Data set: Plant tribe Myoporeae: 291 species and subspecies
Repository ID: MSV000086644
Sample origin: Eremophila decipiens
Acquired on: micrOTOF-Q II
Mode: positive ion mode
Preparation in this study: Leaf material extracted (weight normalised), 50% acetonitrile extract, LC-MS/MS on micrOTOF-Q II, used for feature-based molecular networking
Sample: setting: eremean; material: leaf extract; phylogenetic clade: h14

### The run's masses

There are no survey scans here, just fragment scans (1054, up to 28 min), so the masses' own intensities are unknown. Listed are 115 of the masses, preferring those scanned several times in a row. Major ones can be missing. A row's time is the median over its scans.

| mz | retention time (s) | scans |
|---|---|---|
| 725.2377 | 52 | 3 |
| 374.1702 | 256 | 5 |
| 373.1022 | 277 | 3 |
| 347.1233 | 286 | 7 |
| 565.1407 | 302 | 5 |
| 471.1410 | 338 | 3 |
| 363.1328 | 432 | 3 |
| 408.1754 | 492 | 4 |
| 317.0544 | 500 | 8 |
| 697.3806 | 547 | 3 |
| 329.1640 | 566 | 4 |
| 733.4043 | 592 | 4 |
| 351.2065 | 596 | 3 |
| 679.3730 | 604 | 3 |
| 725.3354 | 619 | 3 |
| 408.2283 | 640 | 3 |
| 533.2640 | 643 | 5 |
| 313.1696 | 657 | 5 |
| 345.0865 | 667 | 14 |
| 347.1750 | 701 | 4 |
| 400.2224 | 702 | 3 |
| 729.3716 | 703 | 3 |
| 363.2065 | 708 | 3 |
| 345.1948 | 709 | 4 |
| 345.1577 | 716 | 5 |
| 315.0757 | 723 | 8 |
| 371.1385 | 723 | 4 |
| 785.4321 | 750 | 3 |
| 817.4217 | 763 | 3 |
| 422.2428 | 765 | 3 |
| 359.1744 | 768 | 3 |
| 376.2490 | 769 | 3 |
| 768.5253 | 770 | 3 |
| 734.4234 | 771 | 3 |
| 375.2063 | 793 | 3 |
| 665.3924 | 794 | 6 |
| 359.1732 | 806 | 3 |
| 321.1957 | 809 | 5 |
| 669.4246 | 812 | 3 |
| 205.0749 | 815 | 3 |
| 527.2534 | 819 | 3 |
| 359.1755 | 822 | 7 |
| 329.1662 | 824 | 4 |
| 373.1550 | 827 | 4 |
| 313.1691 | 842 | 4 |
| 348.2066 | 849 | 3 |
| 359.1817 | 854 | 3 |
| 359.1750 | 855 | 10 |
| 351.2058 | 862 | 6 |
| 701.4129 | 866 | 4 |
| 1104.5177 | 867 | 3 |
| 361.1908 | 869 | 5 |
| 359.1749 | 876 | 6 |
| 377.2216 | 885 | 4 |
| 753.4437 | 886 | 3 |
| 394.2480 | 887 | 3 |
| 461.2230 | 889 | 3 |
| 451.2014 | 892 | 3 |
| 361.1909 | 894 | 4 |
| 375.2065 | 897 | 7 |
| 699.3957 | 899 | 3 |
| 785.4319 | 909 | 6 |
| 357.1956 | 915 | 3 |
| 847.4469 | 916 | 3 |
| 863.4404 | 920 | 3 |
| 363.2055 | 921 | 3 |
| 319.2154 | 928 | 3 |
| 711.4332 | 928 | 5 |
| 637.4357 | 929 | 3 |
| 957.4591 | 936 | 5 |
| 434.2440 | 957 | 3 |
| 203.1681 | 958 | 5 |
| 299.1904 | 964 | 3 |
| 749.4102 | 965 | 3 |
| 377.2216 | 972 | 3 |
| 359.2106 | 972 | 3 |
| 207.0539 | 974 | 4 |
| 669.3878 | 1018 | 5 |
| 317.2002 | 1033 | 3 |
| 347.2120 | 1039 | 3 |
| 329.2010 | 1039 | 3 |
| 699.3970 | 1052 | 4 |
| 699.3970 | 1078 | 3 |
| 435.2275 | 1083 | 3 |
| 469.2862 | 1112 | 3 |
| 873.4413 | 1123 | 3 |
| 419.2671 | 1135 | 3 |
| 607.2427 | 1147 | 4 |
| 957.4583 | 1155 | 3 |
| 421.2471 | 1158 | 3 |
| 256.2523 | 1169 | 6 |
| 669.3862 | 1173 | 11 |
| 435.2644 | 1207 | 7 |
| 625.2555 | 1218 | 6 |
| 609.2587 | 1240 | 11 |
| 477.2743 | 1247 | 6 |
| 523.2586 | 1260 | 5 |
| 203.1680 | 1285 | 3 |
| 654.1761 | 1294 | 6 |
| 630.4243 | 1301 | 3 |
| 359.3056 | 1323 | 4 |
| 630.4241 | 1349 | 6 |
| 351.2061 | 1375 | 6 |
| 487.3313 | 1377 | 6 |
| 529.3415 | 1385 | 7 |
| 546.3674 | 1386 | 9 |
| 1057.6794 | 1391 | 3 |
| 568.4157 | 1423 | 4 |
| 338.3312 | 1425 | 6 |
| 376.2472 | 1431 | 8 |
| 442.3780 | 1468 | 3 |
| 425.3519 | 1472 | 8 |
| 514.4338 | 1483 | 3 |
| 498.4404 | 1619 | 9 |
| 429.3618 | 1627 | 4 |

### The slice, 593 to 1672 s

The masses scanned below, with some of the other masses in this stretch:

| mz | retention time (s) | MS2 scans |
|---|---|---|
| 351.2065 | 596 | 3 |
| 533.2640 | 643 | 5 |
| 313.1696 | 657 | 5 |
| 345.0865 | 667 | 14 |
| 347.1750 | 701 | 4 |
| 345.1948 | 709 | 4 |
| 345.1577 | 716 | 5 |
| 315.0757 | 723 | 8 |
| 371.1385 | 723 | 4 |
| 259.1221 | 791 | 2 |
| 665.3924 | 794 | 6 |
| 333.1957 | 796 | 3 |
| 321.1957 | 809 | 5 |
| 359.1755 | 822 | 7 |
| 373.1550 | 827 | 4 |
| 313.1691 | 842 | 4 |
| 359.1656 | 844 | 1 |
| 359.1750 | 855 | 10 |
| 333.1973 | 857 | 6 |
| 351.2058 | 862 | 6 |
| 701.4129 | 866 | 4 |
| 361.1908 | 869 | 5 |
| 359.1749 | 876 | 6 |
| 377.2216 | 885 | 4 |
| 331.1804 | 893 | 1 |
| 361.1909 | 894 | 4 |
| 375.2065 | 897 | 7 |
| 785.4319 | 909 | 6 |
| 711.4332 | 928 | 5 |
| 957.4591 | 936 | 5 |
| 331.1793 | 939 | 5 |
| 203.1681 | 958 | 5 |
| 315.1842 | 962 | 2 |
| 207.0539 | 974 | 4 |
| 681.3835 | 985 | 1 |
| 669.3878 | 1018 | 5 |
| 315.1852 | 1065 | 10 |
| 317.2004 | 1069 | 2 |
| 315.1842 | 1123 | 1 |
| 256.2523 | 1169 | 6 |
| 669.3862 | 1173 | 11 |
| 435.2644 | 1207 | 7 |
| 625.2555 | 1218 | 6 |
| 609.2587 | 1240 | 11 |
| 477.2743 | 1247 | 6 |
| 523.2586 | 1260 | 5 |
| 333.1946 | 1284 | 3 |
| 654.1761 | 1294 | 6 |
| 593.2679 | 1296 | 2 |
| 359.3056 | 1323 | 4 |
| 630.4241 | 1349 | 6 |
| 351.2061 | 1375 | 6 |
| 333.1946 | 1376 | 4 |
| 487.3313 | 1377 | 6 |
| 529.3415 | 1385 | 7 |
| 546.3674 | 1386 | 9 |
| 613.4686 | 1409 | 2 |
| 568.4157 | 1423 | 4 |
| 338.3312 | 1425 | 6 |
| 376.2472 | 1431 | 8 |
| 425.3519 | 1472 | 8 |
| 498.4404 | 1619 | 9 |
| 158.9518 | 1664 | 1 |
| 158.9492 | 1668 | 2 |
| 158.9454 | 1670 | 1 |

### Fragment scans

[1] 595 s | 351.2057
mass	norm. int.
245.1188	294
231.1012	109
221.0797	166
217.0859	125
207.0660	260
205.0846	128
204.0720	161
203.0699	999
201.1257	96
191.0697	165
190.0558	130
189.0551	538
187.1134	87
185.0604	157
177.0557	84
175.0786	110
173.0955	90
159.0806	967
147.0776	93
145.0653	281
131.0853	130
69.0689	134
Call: Probably not a sample metabolite as such: calcium adduct ion, CaC15H35O6+.

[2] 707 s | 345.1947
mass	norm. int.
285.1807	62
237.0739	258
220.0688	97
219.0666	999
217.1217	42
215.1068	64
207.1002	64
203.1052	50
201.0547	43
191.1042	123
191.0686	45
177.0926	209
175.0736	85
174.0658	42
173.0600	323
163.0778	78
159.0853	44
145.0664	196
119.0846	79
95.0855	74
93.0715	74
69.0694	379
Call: Probably not a sample metabolite as such: calcium adduct ion, CaC16H33O5+.

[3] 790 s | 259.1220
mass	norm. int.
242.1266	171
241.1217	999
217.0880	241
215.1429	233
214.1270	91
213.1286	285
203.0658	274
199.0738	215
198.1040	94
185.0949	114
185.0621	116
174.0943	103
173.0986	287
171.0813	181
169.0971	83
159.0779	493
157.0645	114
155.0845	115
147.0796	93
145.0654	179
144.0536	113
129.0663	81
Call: Probably not a sample metabolite as such: calcium adduct ion, CaC12H22NONa+.

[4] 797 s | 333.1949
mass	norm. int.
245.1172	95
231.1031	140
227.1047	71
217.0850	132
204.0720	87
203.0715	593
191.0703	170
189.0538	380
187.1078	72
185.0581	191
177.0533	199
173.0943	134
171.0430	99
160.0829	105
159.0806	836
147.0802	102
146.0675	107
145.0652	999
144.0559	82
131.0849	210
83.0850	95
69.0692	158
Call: Probably not a sample metabolite as such: calcium adduct ion, CaC18H31NO2+.

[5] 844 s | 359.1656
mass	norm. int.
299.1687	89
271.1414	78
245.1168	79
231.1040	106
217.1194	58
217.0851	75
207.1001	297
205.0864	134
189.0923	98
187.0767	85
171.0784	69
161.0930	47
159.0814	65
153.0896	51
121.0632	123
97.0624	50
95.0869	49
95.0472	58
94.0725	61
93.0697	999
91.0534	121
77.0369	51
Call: Probably not a sample metabolite as such: calcium adduct ion, CaC17H32O3Cl+.

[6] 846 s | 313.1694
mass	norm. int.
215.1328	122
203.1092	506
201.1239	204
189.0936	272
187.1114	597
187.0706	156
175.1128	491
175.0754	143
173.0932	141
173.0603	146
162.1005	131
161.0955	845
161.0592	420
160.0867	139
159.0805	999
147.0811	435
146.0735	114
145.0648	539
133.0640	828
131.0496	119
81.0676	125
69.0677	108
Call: Probably not a sample metabolite as such: calcium adduct ion, CaC15H29O4+.

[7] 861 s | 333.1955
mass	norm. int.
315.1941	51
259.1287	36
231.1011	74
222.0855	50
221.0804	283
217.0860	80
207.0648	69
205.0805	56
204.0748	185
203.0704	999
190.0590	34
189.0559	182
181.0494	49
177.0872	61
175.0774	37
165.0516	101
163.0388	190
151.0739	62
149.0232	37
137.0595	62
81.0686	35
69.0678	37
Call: Likely metal adduct ion.

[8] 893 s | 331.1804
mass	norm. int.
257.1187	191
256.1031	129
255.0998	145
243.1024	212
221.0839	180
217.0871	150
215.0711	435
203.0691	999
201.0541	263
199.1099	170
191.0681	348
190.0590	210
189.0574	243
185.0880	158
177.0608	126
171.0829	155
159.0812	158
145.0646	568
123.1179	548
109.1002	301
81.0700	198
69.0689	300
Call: Probably not a sample metabolite as such: calcium adduct ion, CaC13H32O5Na+.

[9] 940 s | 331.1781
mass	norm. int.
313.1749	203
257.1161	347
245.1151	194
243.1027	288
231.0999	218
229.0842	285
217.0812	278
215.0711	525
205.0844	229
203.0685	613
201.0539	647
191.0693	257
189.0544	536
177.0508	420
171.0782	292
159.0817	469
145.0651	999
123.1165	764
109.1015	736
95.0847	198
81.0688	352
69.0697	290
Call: Probably not a sample metabolite as such: calcium adduct ion, CaC13H32O5Na+.

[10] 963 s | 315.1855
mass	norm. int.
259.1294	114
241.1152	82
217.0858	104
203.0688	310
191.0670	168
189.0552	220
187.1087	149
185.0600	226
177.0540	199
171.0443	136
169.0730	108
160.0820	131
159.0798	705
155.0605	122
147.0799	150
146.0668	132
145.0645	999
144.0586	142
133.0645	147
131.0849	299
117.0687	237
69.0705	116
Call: Probably not a sample metabolite as such: calcium adduct ion, CaC15H31O4+.

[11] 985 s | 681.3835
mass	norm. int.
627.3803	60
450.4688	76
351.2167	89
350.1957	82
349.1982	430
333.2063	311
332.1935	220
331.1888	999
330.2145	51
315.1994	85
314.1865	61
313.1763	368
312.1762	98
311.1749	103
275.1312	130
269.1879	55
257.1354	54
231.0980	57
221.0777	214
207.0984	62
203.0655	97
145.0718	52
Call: Best ion formula, uncertain: C36H57O12+.
Annotated peaks: m/z 627.3803 C33H55O11+ (loss of C3H2O); m/z 351.2167 C20H31O5+; m/z 333.2063 C20H29O4+; m/z 331.1888 C20H27O4+; m/z 313.1763 C20H25O3+; m/z 269.1879 C19H25O+; m/z 257.1354 C13H21O5+

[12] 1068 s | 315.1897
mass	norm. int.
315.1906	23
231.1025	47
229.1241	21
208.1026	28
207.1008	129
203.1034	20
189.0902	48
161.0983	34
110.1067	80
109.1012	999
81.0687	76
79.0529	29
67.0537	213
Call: Best ion formula, uncertain: C20H27O3+.
Annotated peaks: m/z 231.1025 C14H15O3+ (loss of C6H12); m/z 207.1008 C12H15O3+; m/z 189.0902 C12H13O2+; m/z 109.1012 C8H13+; m/z 81.0687 C6H9+; m/z 67.0537 C5H7+

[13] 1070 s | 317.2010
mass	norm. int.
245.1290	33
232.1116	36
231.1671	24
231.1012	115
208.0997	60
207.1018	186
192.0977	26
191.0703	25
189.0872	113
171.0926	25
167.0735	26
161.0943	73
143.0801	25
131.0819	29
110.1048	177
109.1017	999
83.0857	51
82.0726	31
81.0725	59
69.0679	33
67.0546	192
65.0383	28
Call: Best ion formula, uncertain: C20H27O3+. The selected precursor is its M+2 isotope peak.

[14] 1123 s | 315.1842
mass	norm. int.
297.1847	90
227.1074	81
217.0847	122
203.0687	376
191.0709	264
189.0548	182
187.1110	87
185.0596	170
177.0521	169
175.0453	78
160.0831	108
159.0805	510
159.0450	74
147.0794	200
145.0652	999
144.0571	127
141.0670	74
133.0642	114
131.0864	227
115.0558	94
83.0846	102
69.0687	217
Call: Probably not a sample metabolite as such: calcium adduct ion, CaC15H31O4+.

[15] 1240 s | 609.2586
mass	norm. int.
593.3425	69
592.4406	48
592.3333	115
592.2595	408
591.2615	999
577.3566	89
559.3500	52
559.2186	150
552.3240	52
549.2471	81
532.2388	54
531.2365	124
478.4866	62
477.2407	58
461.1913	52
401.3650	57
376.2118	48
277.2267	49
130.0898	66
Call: Best ion formula, uncertain: C32H42NaO10+. This scan alone may not settle the call.
Annotated peaks: m/z 591.2615 C32H40NaO9+ (loss of H2O); m/z 461.1913 C26H30NaO6+

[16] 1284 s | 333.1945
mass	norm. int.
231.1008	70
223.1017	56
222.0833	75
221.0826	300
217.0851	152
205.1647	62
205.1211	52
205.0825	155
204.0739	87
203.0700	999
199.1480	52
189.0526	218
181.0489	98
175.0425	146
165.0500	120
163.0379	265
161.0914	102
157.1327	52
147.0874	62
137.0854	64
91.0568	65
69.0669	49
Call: Likely metal adduct ion.

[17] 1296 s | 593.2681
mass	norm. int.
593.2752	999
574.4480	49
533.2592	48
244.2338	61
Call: Best ion formula, uncertain: C32H42NaO9+. This scan alone may not settle the call.

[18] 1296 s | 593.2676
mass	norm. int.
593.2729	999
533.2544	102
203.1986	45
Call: Best ion formula, uncertain: C32H42NaO9+. This scan alone may not settle the call.
Annotated peaks: m/z 593.2729 precursor; m/z 203.1986 C12H27O2+

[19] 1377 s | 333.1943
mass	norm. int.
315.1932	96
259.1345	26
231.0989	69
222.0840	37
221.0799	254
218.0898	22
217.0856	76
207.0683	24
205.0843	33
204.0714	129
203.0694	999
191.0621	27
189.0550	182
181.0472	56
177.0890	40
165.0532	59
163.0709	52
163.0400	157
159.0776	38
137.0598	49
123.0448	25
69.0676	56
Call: Likely metal adduct ion.

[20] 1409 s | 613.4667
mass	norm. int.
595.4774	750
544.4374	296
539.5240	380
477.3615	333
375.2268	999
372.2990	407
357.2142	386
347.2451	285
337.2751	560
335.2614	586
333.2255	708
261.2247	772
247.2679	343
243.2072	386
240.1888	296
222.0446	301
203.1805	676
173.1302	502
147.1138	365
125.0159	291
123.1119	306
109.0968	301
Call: Best ion formula, uncertain: C35H65O8+. This scan alone may not settle the call.

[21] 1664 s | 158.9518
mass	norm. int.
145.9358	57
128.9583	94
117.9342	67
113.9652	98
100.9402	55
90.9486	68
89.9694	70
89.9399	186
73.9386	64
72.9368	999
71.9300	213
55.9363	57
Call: Likely inorganic or metal-containing ion.

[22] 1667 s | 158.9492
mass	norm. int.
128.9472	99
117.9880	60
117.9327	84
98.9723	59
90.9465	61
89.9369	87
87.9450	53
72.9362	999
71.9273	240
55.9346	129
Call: Likely inorganic or metal-containing ion.

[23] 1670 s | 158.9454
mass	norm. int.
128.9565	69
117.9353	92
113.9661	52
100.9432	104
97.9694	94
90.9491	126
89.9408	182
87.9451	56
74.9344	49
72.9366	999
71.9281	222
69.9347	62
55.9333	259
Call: Likely inorganic or metal-containing ion.

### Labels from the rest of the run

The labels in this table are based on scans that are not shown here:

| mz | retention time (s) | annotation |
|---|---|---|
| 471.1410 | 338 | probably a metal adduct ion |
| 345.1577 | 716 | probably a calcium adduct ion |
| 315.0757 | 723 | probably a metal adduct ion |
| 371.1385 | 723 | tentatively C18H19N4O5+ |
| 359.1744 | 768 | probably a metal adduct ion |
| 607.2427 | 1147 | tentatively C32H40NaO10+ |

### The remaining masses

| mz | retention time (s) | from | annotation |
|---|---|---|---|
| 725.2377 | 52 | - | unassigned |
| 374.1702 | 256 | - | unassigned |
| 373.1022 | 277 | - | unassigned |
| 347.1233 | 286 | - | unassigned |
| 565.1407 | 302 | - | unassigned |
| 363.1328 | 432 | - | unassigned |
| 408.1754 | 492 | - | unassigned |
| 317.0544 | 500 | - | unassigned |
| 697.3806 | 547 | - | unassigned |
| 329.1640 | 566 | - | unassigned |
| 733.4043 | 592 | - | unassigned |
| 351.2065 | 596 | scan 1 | probably a calcium adduct ion |
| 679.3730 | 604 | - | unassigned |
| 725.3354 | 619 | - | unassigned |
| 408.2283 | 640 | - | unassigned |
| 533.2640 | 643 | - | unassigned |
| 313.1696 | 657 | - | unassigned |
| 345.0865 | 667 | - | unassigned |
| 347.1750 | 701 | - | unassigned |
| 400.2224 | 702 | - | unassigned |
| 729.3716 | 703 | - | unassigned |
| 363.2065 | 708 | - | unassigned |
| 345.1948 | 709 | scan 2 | probably a calcium adduct ion |
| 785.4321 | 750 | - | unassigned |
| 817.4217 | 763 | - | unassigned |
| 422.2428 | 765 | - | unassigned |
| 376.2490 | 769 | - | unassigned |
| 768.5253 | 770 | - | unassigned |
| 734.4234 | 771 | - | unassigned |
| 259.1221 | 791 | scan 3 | probably a calcium adduct ion |
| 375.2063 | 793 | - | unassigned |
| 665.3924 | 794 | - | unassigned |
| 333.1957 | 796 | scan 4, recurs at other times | probably a calcium adduct ion (perhaps background, or a peak's tail) |
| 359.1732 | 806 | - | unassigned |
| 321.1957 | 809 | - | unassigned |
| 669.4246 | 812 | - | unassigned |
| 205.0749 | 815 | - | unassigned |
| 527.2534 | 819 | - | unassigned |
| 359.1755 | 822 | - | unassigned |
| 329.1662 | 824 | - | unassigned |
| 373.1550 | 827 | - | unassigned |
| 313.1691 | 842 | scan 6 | probably a calcium adduct ion |
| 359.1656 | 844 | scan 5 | probably a calcium adduct ion |
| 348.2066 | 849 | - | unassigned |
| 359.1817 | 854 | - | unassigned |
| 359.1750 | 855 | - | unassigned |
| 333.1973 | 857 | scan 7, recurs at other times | probably a metal adduct ion (perhaps background, or a peak's tail) |
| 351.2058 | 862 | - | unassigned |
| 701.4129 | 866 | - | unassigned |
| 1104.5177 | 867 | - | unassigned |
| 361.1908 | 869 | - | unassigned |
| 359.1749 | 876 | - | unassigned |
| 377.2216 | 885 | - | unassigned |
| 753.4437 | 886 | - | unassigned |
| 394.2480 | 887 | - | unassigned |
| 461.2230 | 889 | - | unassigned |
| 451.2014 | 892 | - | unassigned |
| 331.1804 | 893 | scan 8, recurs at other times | probably a calcium adduct ion (perhaps background, or a peak's tail) |
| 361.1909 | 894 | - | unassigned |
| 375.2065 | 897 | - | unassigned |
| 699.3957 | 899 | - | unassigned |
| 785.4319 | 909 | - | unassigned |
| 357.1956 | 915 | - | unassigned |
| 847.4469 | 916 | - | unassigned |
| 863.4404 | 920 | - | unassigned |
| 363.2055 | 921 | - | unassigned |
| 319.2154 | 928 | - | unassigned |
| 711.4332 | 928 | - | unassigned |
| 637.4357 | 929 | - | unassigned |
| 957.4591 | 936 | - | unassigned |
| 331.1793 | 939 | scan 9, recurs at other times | probably a calcium adduct ion (perhaps background, or a peak's tail) |
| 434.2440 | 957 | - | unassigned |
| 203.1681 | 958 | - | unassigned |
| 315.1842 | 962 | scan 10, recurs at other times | probably a calcium adduct ion (perhaps background, or a peak's tail) |
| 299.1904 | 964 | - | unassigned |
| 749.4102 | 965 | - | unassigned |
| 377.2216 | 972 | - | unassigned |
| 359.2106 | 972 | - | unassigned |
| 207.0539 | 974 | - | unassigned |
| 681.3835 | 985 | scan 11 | tentatively C36H57O12+ |
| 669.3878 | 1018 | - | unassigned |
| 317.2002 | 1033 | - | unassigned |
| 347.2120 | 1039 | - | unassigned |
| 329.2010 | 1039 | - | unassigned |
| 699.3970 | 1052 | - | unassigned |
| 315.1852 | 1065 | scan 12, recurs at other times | tentatively C20H27O3+ (perhaps background, or a peak's tail) |
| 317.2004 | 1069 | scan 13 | perhaps an isotope peak of C20H27O3+ |
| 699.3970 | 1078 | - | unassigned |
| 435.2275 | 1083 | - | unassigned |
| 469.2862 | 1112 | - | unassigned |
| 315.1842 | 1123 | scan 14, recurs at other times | probably a calcium adduct ion (perhaps background, or a peak's tail) |
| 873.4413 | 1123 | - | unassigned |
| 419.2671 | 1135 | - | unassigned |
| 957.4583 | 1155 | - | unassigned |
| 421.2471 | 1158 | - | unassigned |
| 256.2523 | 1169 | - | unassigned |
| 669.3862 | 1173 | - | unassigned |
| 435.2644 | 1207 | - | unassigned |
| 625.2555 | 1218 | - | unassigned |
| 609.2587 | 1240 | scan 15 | tentatively C32H42NaO10+ |
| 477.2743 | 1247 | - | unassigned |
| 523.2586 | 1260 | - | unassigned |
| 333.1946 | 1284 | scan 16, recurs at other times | probably a metal adduct ion (perhaps background, or a peak's tail) |
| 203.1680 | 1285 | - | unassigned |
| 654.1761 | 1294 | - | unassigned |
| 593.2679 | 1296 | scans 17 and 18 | tentatively C32H42NaO9+ |
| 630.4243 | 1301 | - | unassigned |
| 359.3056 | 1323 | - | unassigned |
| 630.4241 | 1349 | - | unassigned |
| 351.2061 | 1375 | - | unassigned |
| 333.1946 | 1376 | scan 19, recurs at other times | probably a metal adduct ion (perhaps background, or a peak's tail) |
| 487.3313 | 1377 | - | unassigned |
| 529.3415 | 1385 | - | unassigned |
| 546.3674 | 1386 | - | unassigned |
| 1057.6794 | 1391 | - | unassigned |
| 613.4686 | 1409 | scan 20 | tentatively C35H65O8+ |
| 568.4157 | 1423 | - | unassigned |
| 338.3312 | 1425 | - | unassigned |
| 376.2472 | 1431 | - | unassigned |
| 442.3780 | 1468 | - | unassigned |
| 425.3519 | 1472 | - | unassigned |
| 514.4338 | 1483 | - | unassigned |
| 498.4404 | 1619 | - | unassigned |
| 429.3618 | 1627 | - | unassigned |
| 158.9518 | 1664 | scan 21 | probably an inorganic or metal-containing ion |
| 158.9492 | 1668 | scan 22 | probably an inorganic or metal-containing ion |
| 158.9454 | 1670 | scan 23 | probably an inorganic or metal-containing ion |